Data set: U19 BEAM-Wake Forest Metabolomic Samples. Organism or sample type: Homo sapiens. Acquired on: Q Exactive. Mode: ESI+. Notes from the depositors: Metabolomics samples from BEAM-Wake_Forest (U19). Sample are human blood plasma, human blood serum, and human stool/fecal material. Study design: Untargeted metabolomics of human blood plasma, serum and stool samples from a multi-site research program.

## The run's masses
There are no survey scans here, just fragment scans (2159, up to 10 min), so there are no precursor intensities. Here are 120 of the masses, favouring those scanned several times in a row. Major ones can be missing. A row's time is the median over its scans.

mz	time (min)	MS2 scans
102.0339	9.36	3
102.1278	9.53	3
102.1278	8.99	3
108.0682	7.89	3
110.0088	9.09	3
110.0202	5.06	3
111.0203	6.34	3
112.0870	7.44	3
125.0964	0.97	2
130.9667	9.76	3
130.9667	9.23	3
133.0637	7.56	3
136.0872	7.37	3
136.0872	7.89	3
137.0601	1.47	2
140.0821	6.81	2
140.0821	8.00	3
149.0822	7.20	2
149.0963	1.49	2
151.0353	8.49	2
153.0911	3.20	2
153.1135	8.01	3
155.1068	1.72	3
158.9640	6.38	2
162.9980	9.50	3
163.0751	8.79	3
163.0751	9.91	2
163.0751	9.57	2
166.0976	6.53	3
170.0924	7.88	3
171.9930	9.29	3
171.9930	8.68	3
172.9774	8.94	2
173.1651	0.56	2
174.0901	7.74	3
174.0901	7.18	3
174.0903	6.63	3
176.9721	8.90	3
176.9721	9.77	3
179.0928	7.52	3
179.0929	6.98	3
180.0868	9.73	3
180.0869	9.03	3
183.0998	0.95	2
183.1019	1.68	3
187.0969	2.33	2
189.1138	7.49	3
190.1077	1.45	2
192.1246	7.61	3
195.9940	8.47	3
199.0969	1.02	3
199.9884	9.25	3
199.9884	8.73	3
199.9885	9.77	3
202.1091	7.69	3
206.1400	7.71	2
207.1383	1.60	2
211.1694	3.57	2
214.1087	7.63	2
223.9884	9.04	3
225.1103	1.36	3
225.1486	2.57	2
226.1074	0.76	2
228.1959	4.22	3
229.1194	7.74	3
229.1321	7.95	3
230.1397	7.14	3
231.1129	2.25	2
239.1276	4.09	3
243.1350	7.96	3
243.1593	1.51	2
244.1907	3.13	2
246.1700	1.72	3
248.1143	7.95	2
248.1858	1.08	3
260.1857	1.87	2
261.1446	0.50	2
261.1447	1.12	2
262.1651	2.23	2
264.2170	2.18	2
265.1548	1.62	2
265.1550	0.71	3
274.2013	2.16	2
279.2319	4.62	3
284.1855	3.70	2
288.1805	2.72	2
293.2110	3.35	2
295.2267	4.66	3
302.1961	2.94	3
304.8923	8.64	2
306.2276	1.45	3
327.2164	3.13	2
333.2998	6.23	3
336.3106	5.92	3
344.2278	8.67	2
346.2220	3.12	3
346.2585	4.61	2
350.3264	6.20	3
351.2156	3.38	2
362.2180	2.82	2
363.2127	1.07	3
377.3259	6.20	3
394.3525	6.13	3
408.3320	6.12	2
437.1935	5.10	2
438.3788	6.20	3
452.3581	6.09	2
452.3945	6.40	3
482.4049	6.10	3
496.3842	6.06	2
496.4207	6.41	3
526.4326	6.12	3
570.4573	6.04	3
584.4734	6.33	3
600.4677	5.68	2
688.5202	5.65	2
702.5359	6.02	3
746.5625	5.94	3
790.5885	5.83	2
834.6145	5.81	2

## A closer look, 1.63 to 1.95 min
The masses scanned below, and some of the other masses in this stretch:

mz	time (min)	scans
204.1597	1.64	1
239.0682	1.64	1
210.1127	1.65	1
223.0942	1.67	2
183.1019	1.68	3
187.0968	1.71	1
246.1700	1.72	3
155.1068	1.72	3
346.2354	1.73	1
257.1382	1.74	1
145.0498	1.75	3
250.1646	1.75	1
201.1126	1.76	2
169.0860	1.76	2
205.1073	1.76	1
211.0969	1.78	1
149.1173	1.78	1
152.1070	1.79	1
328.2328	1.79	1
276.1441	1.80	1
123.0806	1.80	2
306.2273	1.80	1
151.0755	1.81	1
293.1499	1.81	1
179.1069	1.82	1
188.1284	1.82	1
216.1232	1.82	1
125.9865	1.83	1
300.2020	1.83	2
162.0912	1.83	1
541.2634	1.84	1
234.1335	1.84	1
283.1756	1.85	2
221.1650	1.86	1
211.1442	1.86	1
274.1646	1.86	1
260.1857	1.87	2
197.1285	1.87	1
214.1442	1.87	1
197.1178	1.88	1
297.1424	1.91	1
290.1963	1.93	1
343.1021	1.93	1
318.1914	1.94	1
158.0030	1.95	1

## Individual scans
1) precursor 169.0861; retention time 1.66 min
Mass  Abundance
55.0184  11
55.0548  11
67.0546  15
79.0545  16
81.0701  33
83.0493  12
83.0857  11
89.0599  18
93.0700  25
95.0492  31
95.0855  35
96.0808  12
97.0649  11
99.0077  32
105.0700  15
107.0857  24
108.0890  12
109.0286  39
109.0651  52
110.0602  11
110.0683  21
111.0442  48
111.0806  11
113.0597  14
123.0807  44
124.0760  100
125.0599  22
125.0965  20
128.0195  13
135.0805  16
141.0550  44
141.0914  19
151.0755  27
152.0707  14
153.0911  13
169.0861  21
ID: Ion C9H13O3+, likely [M+H]+ of C9H12O3; structure open.
Peaks: 55.0184 C3H3O+ loss of C6H10O2; 55.0548 C4H7+ loss of C5H6O3; 67.0546 C5H7+ loss of C4H6O3; 79.0545 C6H7+ loss of C3H6O3; 81.0701 C6H9+ loss of C3H4O3; 83.0493 C5H7O+ loss of C4H6O2; 83.0857 C6H11+ loss of C3H2O3; 89.0599 C4H9O2+ loss of C5H4O; 93.0700 C7H9+ loss of C2H4O3; 95.0492 C6H7O+ loss of C3H6O2; 95.0855 C7H11+ loss of C2H2O3; 97.0649 C6H9O+ loss of C3H4O2; 99.0077 C4H3O3+ loss of C5H10; 105.0700 C8H9+ loss of CH2O2 + H2O; 107.0857 C8H11+ loss of CH2O3; 109.0286 C6H5O2+ loss of C3H8O; 109.0651 C7H9O+ loss of C2H4O2; 111.0442 C6H7O2+ loss of C3H6O; 111.0806 C7H11O+ loss of C2H2O2; 113.0597 C6H9O2+ loss of C3H4O; 123.0807 C8H11O+ loss of CH2O2; 125.0599 C7H9O2+ loss of C2H4O; 125.0965 C8H13O+ loss of CO2; 141.0550 C7H9O3+ loss of C2H4; 141.0914 C8H13O2+ loss of CO; 151.0755 C9H11O2+ loss of H2O; 169.0861 C9H13O3+ precursor

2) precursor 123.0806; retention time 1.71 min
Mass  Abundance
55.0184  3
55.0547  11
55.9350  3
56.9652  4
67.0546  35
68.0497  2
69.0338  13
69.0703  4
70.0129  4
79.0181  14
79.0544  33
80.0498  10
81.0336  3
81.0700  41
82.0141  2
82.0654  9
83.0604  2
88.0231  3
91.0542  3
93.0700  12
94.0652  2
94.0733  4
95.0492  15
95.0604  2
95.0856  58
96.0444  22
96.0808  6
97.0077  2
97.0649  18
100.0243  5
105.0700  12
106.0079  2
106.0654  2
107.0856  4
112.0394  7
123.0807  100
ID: Ion C8H11O+, likely [M+H]+ of C8H10O; structure open.
Peaks: 55.0184 C3H3O+ loss of C5H8; 55.0547 C4H7+ loss of C4H4O; 67.0546 C5H7+ loss of C3H4O; 69.0338 C4H5O+ loss of C4H6; 69.0703 C5H9+ loss of C3H2O; 79.0181 C5H3O+ loss of C3H8; 79.0544 C6H7+ loss of C2H4O; 81.0336 C5H5O+ loss of C3H6; 81.0700 C6H9+ loss of C2H2O; 91.0542 C7H7+ loss of CH4O; 93.0700 C7H9+ loss of CH2O; 95.0492 C6H7O+ loss of C2H4; 95.0856 C7H11+ loss of CO; 97.0649 C6H9O+ loss of C2H2; 105.0700 C8H9+ loss of H2O; 123.0807 C8H11O+ precursor

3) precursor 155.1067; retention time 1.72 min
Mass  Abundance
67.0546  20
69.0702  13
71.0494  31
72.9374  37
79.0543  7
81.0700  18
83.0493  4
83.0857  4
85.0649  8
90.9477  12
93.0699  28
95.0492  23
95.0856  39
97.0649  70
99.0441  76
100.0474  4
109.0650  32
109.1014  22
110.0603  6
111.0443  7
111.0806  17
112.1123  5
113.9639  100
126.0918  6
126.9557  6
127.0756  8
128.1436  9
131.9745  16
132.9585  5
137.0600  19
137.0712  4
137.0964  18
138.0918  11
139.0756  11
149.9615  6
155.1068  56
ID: Ion C9H15O2+, likely [M+H]+ of C9H14O2; structure open.
Peaks: 67.0546 C5H7+ loss of C4H8O2; 69.0702 C5H9+ loss of C4H6O2; 71.0494 C4H7O+ loss of C5H8O; 79.0543 C6H7+ loss of C3H8O2; 81.0700 C6H9+ loss of C3H6O2; 83.0493 C5H7O+ loss of C4H8O; 83.0857 C6H11+ loss of C3H4O2; 85.0649 C5H9O+ loss of C4H6O; 93.0699 C7H9+ loss of C2H6O2; 95.0492 C6H7O+ loss of C3H8O; 95.0856 C7H11+ loss of C2H4O2; 97.0649 C6H9O+ loss of C3H6O; 99.0441 C5H7O2+ loss of C4H8; 109.0650 C7H9O+ loss of C2H6O; 109.1014 C8H13+ loss of CH2O2; 111.0443 C6H7O2+ loss of C3H8; 111.0806 C7H11O+ loss of C2H4O; 127.0756 C7H11O2+ loss of C2H4; 137.0964 C9H13O+ loss of H2O; 139.0756 C8H11O2+ loss of CH4; 155.1068 C9H15O2+ precursor

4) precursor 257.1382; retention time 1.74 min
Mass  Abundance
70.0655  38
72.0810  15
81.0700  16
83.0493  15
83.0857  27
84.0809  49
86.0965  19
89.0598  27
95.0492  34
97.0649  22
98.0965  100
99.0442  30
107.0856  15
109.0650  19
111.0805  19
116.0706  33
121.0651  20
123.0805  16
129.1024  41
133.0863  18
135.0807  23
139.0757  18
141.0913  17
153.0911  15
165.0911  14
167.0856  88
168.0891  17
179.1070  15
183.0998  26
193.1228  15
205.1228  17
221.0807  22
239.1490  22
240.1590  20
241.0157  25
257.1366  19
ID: Losses from the precursor: CH2O2 + H2O to 193.1228, C6H10O4 to 111.0805. Low-mass fragments fit 141.0913 C8H13O2+, 139.0757 C8H11O2+, 135.0807 C9H11O+, 133.0863 C6H13O3+, 129.1024 C6H13N2O+, 123.0805 C8H11O+, 121.0651 C8H9O+, 111.0805 C7H11O+, 109.0650 C7H9O+, 107.0856 C8H11+, 99.0442 C5H7O2+, 98.0965 C6H12N+, 97.0649 C6H9O+, 95.0492 C6H7O+, 89.0598 C4H9O2+, 86.0965 C5H12N+, 84.0809 C5H10N+, 83.0857 C6H11+, 83.0493 C5H7O+, 81.0700 C6H9+, 72.0810 C4H10N+, 70.0655 C4H8N+. Commonly read as 133.0863 (polyethylene glycol unit), 89.0598 (polyethylene glycol unit), 86.0965 (leucine or isoleucine immonium), though other structures fit.

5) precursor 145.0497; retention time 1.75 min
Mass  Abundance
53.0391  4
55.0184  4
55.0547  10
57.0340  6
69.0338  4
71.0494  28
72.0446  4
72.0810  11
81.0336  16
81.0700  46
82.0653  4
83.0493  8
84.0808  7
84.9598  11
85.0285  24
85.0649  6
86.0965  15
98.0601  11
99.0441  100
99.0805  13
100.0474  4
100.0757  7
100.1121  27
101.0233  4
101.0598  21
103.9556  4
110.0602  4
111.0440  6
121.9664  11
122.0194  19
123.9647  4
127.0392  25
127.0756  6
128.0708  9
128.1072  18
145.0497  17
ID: Losses from the precursor: H2O to 127.0392, CH2O2 to 99.0441, C2H4O2 to 85.0285, C2H2O3 to 71.0494. Low-mass fragments fit 127.0392 C6H7O3+, 111.0440 C6H7O2+, 101.0598 C5H9O2+, 99.0441 C5H7O2+, 85.0649 C5H9O+, 85.0285 C4H5O2+, 83.0493 C5H7O+, 81.0336 C5H5O+, 71.0494 C4H7O+, 57.0340 C3H5O+, 55.0547 C4H7+.

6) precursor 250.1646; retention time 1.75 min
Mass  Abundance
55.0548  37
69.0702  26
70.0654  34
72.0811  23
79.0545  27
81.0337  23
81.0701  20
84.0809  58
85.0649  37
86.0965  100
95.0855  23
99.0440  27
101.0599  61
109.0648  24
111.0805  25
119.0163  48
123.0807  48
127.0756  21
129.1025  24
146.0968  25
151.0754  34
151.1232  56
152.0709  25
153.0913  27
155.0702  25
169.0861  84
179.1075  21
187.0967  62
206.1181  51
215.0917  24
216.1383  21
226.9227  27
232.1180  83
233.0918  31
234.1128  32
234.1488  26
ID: Ion formula probably C11H24NO5+. Another ion of the same compound would help confirm this.
Peaks: 55.0548 C4H7+ loss of C7H17NO5; 69.0702 C5H9+ loss of C6H15NO5; 70.0654 C4H8N+ loss of C7H16O5; 72.0811 C4H10N+ loss of C7H14O5; 79.0545 C6H7+; 81.0337 C5H5O+; 81.0701 C6H9+; 84.0809 C5H10N+ loss of C6H14O5; 85.0649 C5H9O+ loss of C6H15NO4; 86.0965 C5H12N+ loss of C6H12O5; 95.0855 C7H11+; 99.0440 C5H7O2+; 101.0599 C5H9O2+ loss of C6H15NO3; 109.0648 C7H9O+; 111.0805 C7H11O+; 123.0807 C8H11O+; 127.0756 C7H11O2+; 146.0968 C10H12N+; 151.0754 C9H11O2+; 152.0709 C8H10NO2+; 153.0913 C9H13O2+; 155.0702 C8H11O3+; 169.0861 C9H13O3+; 179.1075 C11H15O2+; 187.0967 C9H15O4+

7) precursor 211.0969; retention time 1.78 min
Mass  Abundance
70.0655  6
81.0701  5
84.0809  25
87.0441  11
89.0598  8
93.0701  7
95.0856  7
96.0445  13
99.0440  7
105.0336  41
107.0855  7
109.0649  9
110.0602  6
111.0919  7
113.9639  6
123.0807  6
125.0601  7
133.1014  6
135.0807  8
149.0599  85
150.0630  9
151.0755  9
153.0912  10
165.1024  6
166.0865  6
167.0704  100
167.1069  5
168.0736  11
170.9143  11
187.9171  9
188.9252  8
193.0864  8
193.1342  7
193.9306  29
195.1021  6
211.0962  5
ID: Low-mass fragments fit 167.1069 C10H15O2+, 166.0865 C9H12NO2+, 165.1024 C9H13N2O+, 153.0912 C9H13O2+, 135.0807 C9H11O+, 133.1014 C10H13+, 125.0601 C7H9O2+, 123.0807 C8H11O+, 109.0649 C7H9O+, 107.0855 C8H11+, 99.0440 C5H7O2+, 95.0856 C7H11+, 93.0701 C7H9+, 89.0598 C4H9O2+, 87.0441 C4H7O2+, 81.0701 C6H9+, 70.0655 C4H8N+.

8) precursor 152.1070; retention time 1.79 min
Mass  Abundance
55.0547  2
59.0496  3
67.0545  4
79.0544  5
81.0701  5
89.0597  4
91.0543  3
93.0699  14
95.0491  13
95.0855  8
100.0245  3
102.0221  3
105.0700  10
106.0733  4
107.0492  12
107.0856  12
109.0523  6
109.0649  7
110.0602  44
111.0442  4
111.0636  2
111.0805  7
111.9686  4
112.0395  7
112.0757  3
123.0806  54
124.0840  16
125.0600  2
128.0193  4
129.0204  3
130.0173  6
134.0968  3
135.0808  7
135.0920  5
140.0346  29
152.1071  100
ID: Ion C9H14NO+, likely [M+H]+ of C9H13NO; structure open.
Peaks: 55.0547 C4H7+ loss of C5H7NO; 59.0496 C3H7O+ loss of C6H7N; 67.0545 C5H7+ loss of C4H7NO; 79.0544 C6H7+ loss of C3H7NO; 81.0701 C6H9+ loss of C3H5NO; 91.0543 C7H7+ loss of C2H7NO; 93.0699 C7H9+ loss of C2H5NO; 95.0491 C6H7O+ loss of C3H7N; 95.0855 C7H11+ loss of C2H3NO; 105.0700 C8H9+ loss of CH5NO; 107.0492 C7H7O+ loss of C2H7N; 107.0856 C8H11+ loss of CH3NO; 109.0523 C6H7NO+•; 109.0649 C7H9O+ loss of C2H5N; 110.0602 C6H8NO+ loss of C3H6; 111.0805 C7H11O+ loss of C2H3N; 112.0757 C6H10NO+ loss of C3H4; 123.0806 C8H11O+ loss of CH3N; 134.0968 C9H12N+ loss of H2O; 135.0808 C9H11O+ loss of NH3; 152.1071 C9H14NO+ precursor

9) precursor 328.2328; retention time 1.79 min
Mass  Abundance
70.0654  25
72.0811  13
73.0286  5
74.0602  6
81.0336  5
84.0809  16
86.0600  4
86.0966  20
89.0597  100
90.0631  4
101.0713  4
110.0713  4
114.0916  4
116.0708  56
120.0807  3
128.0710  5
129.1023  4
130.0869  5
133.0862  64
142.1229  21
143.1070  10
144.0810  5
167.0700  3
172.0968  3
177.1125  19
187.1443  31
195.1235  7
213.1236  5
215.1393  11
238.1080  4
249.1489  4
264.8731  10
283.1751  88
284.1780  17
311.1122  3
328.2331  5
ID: Ion formula probably C14H34NO7+.
Peaks: 73.0286 C3H5O2+; 81.0336 C5H5O+; 89.0597 C4H9O2+; 133.0862 C6H13O3+; 143.1070 C8H15O2+; 177.1125 C8H17O4+; 195.1235 C8H19O5+ loss of C6H15NO2; 283.1751 C12H27O7+ loss of C2H7N; 328.2331 C14H34NO7+ precursor

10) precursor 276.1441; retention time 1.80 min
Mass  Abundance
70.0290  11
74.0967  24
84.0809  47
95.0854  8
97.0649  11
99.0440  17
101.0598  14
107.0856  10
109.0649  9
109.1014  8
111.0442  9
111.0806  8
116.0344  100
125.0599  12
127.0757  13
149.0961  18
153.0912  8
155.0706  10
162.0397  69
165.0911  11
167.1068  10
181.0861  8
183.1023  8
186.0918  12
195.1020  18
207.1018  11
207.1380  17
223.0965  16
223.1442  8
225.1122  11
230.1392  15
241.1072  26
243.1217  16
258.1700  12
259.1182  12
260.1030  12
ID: Ion formula probably C12H22NO6+. A better scan would help confirm this.
Peaks: 70.0290 C3H4NO+; 74.0967 C4H12N+; 84.0809 C5H10N+ loss of C7H12O6; 95.0854 C7H11+ loss of C5H11NO6; 97.0649 C6H9O+ loss of C6H13NO5; 99.0440 C5H7O2+ loss of C7H15NO4; 101.0598 C5H9O2+ loss of C7H13NO4; 107.0856 C8H11+ loss of C4H11NO6; 109.0649 C7H9O+ loss of C5H13NO5; 109.1014 C8H13+ loss of C4H9NO6; 111.0442 C6H7O2+ loss of C6H15NO4; 111.0806 C7H11O+ loss of C5H11NO5; 116.0344 C4H6NO3+ loss of C8H16O3; 125.0599 C7H9O2+ loss of C5H13NO4; 127.0757 C7H11O2+ loss of C5H11NO4; 149.0961 C10H13O+; 153.0912 C9H13O2+ loss of C3H9NO4; 155.0706 C8H11O3+ loss of C4H11NO3; 162.0397 C5H8NO5+ loss of C7H14O; 165.0911 C10H13O2+; 167.1068 C10H15O2+ loss of C2H7NO4; 181.0861 C10H13O3+; 183.1023 C10H15O3+ loss of C2H7NO3; 186.0918 C12H12NO+; 195.1020 C11H15O3+; 223.0965 C12H15O4+ loss of 2 H2O + NH3; 230.1392 C11H20NO4+ loss of CH2O2; 241.1072 C12H17O5+ loss of H2O + NH3; 259.1182 C12H19O6+ loss of NH3

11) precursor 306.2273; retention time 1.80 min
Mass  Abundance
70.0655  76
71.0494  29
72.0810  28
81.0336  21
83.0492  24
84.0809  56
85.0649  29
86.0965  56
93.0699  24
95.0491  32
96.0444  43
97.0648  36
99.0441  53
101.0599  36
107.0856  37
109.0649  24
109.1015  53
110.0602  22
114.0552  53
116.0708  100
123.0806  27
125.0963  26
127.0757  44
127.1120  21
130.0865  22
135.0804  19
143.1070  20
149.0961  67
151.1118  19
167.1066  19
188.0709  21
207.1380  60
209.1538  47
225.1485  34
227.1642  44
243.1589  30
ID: The ion is C15H32NO5+. A better scan would help confirm this.
Peaks: 71.0494 C4H7O+; 81.0336 C5H5O+; 83.0492 C5H7O+; 85.0649 C5H9O+; 93.0699 C7H9+; 95.0491 C6H7O+; 97.0648 C6H9O+; 99.0441 C5H7O2+; 101.0599 C5H9O2+; 107.0856 C8H11+; 109.0649 C7H9O+; 109.1015 C8H13+; 123.0806 C8H11O+; 125.0963 C8H13O+; 127.0757 C7H11O2+; 127.1120 C8H15O+ loss of C7H17NO4; 135.0804 C9H11O+; 143.1070 C8H15O2+ loss of C7H17NO3; 149.0961 C10H13O+; 151.1118 C10H15O+; 167.1066 C10H15O2+; 207.1380 C13H19O2+; 209.1538 C13H21O2+; 225.1485 C13H21O3+; 227.1642 C13H23O3+; 243.1589 C13H23O4+

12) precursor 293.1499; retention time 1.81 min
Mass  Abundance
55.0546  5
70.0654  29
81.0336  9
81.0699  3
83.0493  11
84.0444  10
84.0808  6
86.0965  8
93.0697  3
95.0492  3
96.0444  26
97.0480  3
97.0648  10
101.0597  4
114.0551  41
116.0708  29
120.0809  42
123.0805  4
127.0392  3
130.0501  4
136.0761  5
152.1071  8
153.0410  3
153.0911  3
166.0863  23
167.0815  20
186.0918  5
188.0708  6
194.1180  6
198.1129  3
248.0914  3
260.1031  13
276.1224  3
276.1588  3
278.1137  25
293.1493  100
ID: Ion formula probably C15H21N2O4+. A better scan would help confirm this.
Peaks: 55.0546 C4H7+; 70.0654 C4H8N+; 81.0336 C5H5O+; 81.0699 C6H9+; 83.0493 C5H7O+; 84.0444 C4H6NO+; 84.0808 C5H10N+; 86.0965 C5H12N+; 93.0697 C7H9+; 95.0492 C6H7O+ loss of C9H14N2O3; 96.0444 C5H6NO+ loss of C10H15NO3; 97.0648 C6H9O+ loss of C9H12N2O3; 101.0597 C5H9O2+ loss of C10H12N2O2; 114.0551 C5H8NO2+ loss of C10H13NO2; 116.0708 C5H10NO2+ loss of C10H11NO2; 120.0809 C8H10N+ loss of C7H11NO4; 123.0805 C8H11O+ loss of C7H10N2O3; 127.0392 C6H7O3+ loss of C9H14N2O; 130.0501 C5H8NO3+ loss of C10H13NO; 136.0761 C8H10NO+ loss of C7H11NO3; 152.1071 C9H14NO+ loss of C6H7NO3; 153.0911 C9H13O2+ loss of C6H8N2O2; 166.0863 C9H12NO2+ loss of C6H9NO2; 167.0815 C8H11N2O2+ loss of C7H10O2; 186.0918 C12H12NO+ loss of C3H9NO3; 188.0708 C11H10NO2+ loss of C4H11NO2; 194.1180 C11H16NO2+ loss of C4H5NO2; 198.1129 C10H16NO3+ loss of C5H5NO; 248.0914 C13H14NO4+ loss of C2H7N; 276.1224 C15H18NO4+ loss of NH3; 293.1493 C15H21N2O4+ precursor

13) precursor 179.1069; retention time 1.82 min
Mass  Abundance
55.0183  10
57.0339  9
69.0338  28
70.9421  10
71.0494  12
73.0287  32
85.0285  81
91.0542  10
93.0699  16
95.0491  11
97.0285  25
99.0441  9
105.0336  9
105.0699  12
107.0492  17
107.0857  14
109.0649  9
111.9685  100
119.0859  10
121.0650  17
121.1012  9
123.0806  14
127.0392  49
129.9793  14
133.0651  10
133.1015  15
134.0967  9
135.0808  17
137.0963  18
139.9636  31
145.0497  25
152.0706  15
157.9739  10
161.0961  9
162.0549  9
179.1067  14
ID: Losses from the precursor: C2H2O to 137.0963, CH2O2 to 133.1015, C2H6O to 133.0651. Low-mass fragments fit 137.0963 C9H13O+, 135.0808 C9H11O+, 134.0967 C9H12N+, 133.1015 C10H13+, 123.0806 C8H11O+, 121.1012 C9H13+, 121.0650 C8H9O+, 119.0859 C9H11+, 109.0649 C7H9O+, 107.0857 C8H11+, 107.0492 C7H7O+, 105.0699 C8H9+, 99.0441 C5H7O2+, 97.0285 C5H5O2+, 95.0491 C6H7O+, 93.0699 C7H9+, 91.0542 C7H7+, 85.0285 C4H5O2+, 73.0287 C3H5O2+, 71.0494 C4H7O+, 69.0338 C4H5O+, 57.0339 C3H5O+, 55.0183 C3H3O+.

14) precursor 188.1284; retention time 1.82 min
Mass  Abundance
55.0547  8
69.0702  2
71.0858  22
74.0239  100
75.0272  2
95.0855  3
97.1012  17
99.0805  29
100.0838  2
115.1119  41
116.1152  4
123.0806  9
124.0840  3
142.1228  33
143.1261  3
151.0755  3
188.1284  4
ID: [M+H]+ of C9H17NO3, probably 2-amino-4-oxononanoic acid, CCCCCC(=O)CC(N)C(=O)O. Likely class: Carboxylic acids and derivatives.
Possible structures for C9H17NO3 [M+H]+ (probability): 2-amino-4-oxononanoic acid, CCCCCC(=O)CC(N)C(=O)O: 70%; other: 30%
Peaks: 55.0547 C4H7+ loss of C5H11NO3; 71.0858 C5H11+ from *CCCCC; 74.0239 C2H4NO2+ loss of C7H14O; 97.1012 C7H13+ loss of C2H5NO3; 99.0805 C6H11O+ from *C(=O)CCCCC; 115.1119 C7H15O+ from *CC(=O)CCCCC; 123.0806 C8H11O+; 142.1228 C8H16NO+ loss of CH2O2; 188.1284 C9H18NO3+ precursor

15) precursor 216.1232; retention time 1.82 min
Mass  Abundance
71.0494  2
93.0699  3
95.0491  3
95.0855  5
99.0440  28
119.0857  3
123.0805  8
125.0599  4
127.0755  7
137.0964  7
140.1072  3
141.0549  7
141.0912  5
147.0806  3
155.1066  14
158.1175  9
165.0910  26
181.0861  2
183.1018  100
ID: Ion formula probably C10H18NO4+. A better scan would help confirm this.

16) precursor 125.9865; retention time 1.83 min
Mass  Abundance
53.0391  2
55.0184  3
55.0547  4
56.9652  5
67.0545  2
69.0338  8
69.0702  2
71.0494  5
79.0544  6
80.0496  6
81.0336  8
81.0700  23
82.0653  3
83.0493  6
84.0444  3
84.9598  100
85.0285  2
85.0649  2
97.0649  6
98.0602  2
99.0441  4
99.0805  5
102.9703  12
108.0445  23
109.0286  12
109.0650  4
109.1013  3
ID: Probably not a sample metabolite as such: calcium adduct ion, CaC3H4NO2+.

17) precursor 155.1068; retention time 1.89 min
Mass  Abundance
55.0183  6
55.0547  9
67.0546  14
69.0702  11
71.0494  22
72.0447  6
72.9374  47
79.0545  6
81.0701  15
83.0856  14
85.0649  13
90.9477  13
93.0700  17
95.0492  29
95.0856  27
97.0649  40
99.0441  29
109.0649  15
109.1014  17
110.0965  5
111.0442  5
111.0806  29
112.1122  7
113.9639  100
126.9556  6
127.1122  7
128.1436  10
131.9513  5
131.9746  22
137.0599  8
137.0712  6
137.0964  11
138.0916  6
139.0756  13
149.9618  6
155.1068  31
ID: The ion is C9H15O2+. May be an in-source fragment.
Peaks: 55.0183 C3H3O+ loss of C6H12O; 55.0547 C4H7+ loss of C5H8O2; 67.0546 C5H7+ loss of C4H8O2; 69.0702 C5H9+ loss of C4H6O2; 71.0494 C4H7O+ loss of C5H8O; 79.0545 C6H7+ loss of C3H8O2; 81.0701 C6H9+ loss of C3H6O2; 83.0856 C6H11+ loss of C3H4O2; 85.0649 C5H9O+ loss of C4H6O; 93.0700 C7H9+ loss of C2H6O2; 95.0492 C6H7O+ loss of C3H8O; 95.0856 C7H11+ loss of C2H4O2; 97.0649 C6H9O+ loss of C3H6O; 99.0441 C5H7O2+ loss of C4H8; 109.0649 C7H9O+ loss of C2H6O; 109.1014 C8H13+ loss of CH2O2; 111.0442 C6H7O2+ loss of C3H8; 111.0806 C7H11O+ loss of C2H4O; 127.1122 C8H15O+ loss of CO; 137.0964 C9H13O+ loss of H2O; 139.0756 C8H11O2+ loss of CH4; 155.1068 C9H15O2+ precursor

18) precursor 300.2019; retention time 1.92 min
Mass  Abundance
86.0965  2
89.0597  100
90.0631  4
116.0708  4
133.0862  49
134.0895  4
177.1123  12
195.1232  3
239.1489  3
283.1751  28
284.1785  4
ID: [M+NH4]+ of C12H26O7, probably Hexaethylene glycol, OCCOCCOCCOCCOCCOCCO. Likely class: Organooxygen compounds.
Possible structures for C12H26O7 [M+NH4]+ (probability): Hexaethylene glycol, OCCOCCOCCOCCOCCOCCO: 71%; other: 29%
Peaks: 89.0597 C4H9O2+ from *CCOCCO; 133.0862 C6H13O3+ from *CCOCCOCCO; 283.1751 C12H27O7+ loss of NH3

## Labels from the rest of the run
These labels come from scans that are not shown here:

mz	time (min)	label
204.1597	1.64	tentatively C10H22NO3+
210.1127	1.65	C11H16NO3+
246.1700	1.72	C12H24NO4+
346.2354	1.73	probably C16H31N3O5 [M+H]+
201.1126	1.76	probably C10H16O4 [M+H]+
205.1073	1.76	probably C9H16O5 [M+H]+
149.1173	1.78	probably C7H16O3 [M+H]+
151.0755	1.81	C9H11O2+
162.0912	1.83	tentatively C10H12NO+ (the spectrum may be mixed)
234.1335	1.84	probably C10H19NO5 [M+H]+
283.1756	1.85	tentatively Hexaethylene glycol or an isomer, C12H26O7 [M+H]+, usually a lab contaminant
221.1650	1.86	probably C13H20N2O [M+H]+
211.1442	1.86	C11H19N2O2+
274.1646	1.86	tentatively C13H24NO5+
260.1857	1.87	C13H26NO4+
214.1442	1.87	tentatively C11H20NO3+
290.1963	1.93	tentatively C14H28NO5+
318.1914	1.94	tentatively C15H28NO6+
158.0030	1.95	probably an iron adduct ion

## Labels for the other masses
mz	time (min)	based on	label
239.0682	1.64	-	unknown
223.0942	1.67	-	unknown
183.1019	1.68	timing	probably [M+H-H2O]+ of the molecule that gives 201.1126 (C10H16O4)
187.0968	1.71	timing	probably [M+H-H2O]+ of the molecule that gives 205.1073 (C9H16O5)
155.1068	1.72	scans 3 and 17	probably C9H14O2 [M+H]+
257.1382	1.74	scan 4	unknown
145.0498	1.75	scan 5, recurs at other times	unknown (perhaps background, or a peak's tail)
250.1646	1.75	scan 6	tentatively C11H24NO5+
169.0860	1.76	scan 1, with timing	probably [M+H-2H2O]+ of the molecule that gives 205.1073 (C9H16O5)
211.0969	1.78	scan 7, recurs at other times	unknown (perhaps background, or a peak's tail)
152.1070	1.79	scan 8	probably C9H13NO [M+H]+
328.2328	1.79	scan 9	tentatively C14H34NO7+
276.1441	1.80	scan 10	tentatively C12H22NO6+
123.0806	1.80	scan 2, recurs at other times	probably C8H10O [M+H]+ (perhaps background, or a peak's tail)
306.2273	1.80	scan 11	probably C15H32NO5+
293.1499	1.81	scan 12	tentatively C15H21N2O4+
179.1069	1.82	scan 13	unknown
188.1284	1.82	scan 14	likely 2-amino-4-oxononanoic acid, C9H17NO3 [M+H]+
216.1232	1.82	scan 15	tentatively C10H18NO4+
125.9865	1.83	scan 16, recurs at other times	probably a calcium adduct ion (perhaps background, or a peak's tail)
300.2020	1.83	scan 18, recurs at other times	likely Hexaethylene glycol, C12H26O7 [M+NH4]+, usually a lab contaminant (perhaps background, or a peak's tail)
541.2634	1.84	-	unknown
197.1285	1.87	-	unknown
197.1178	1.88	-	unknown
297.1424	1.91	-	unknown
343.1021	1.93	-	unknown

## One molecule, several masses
- At 1.76 min, 2 masses probably come from one molecule, C10H16O4: 201.1126 [M+H]+ and 183.1019 [M+H-H2O]+.
- At 1.76 min, 3 masses probably come from one molecule, C9H16O5: 205.1073 [M+H]+, 187.0968 [M+H-H2O]+ and 169.0860 [M+H-2H2O]+.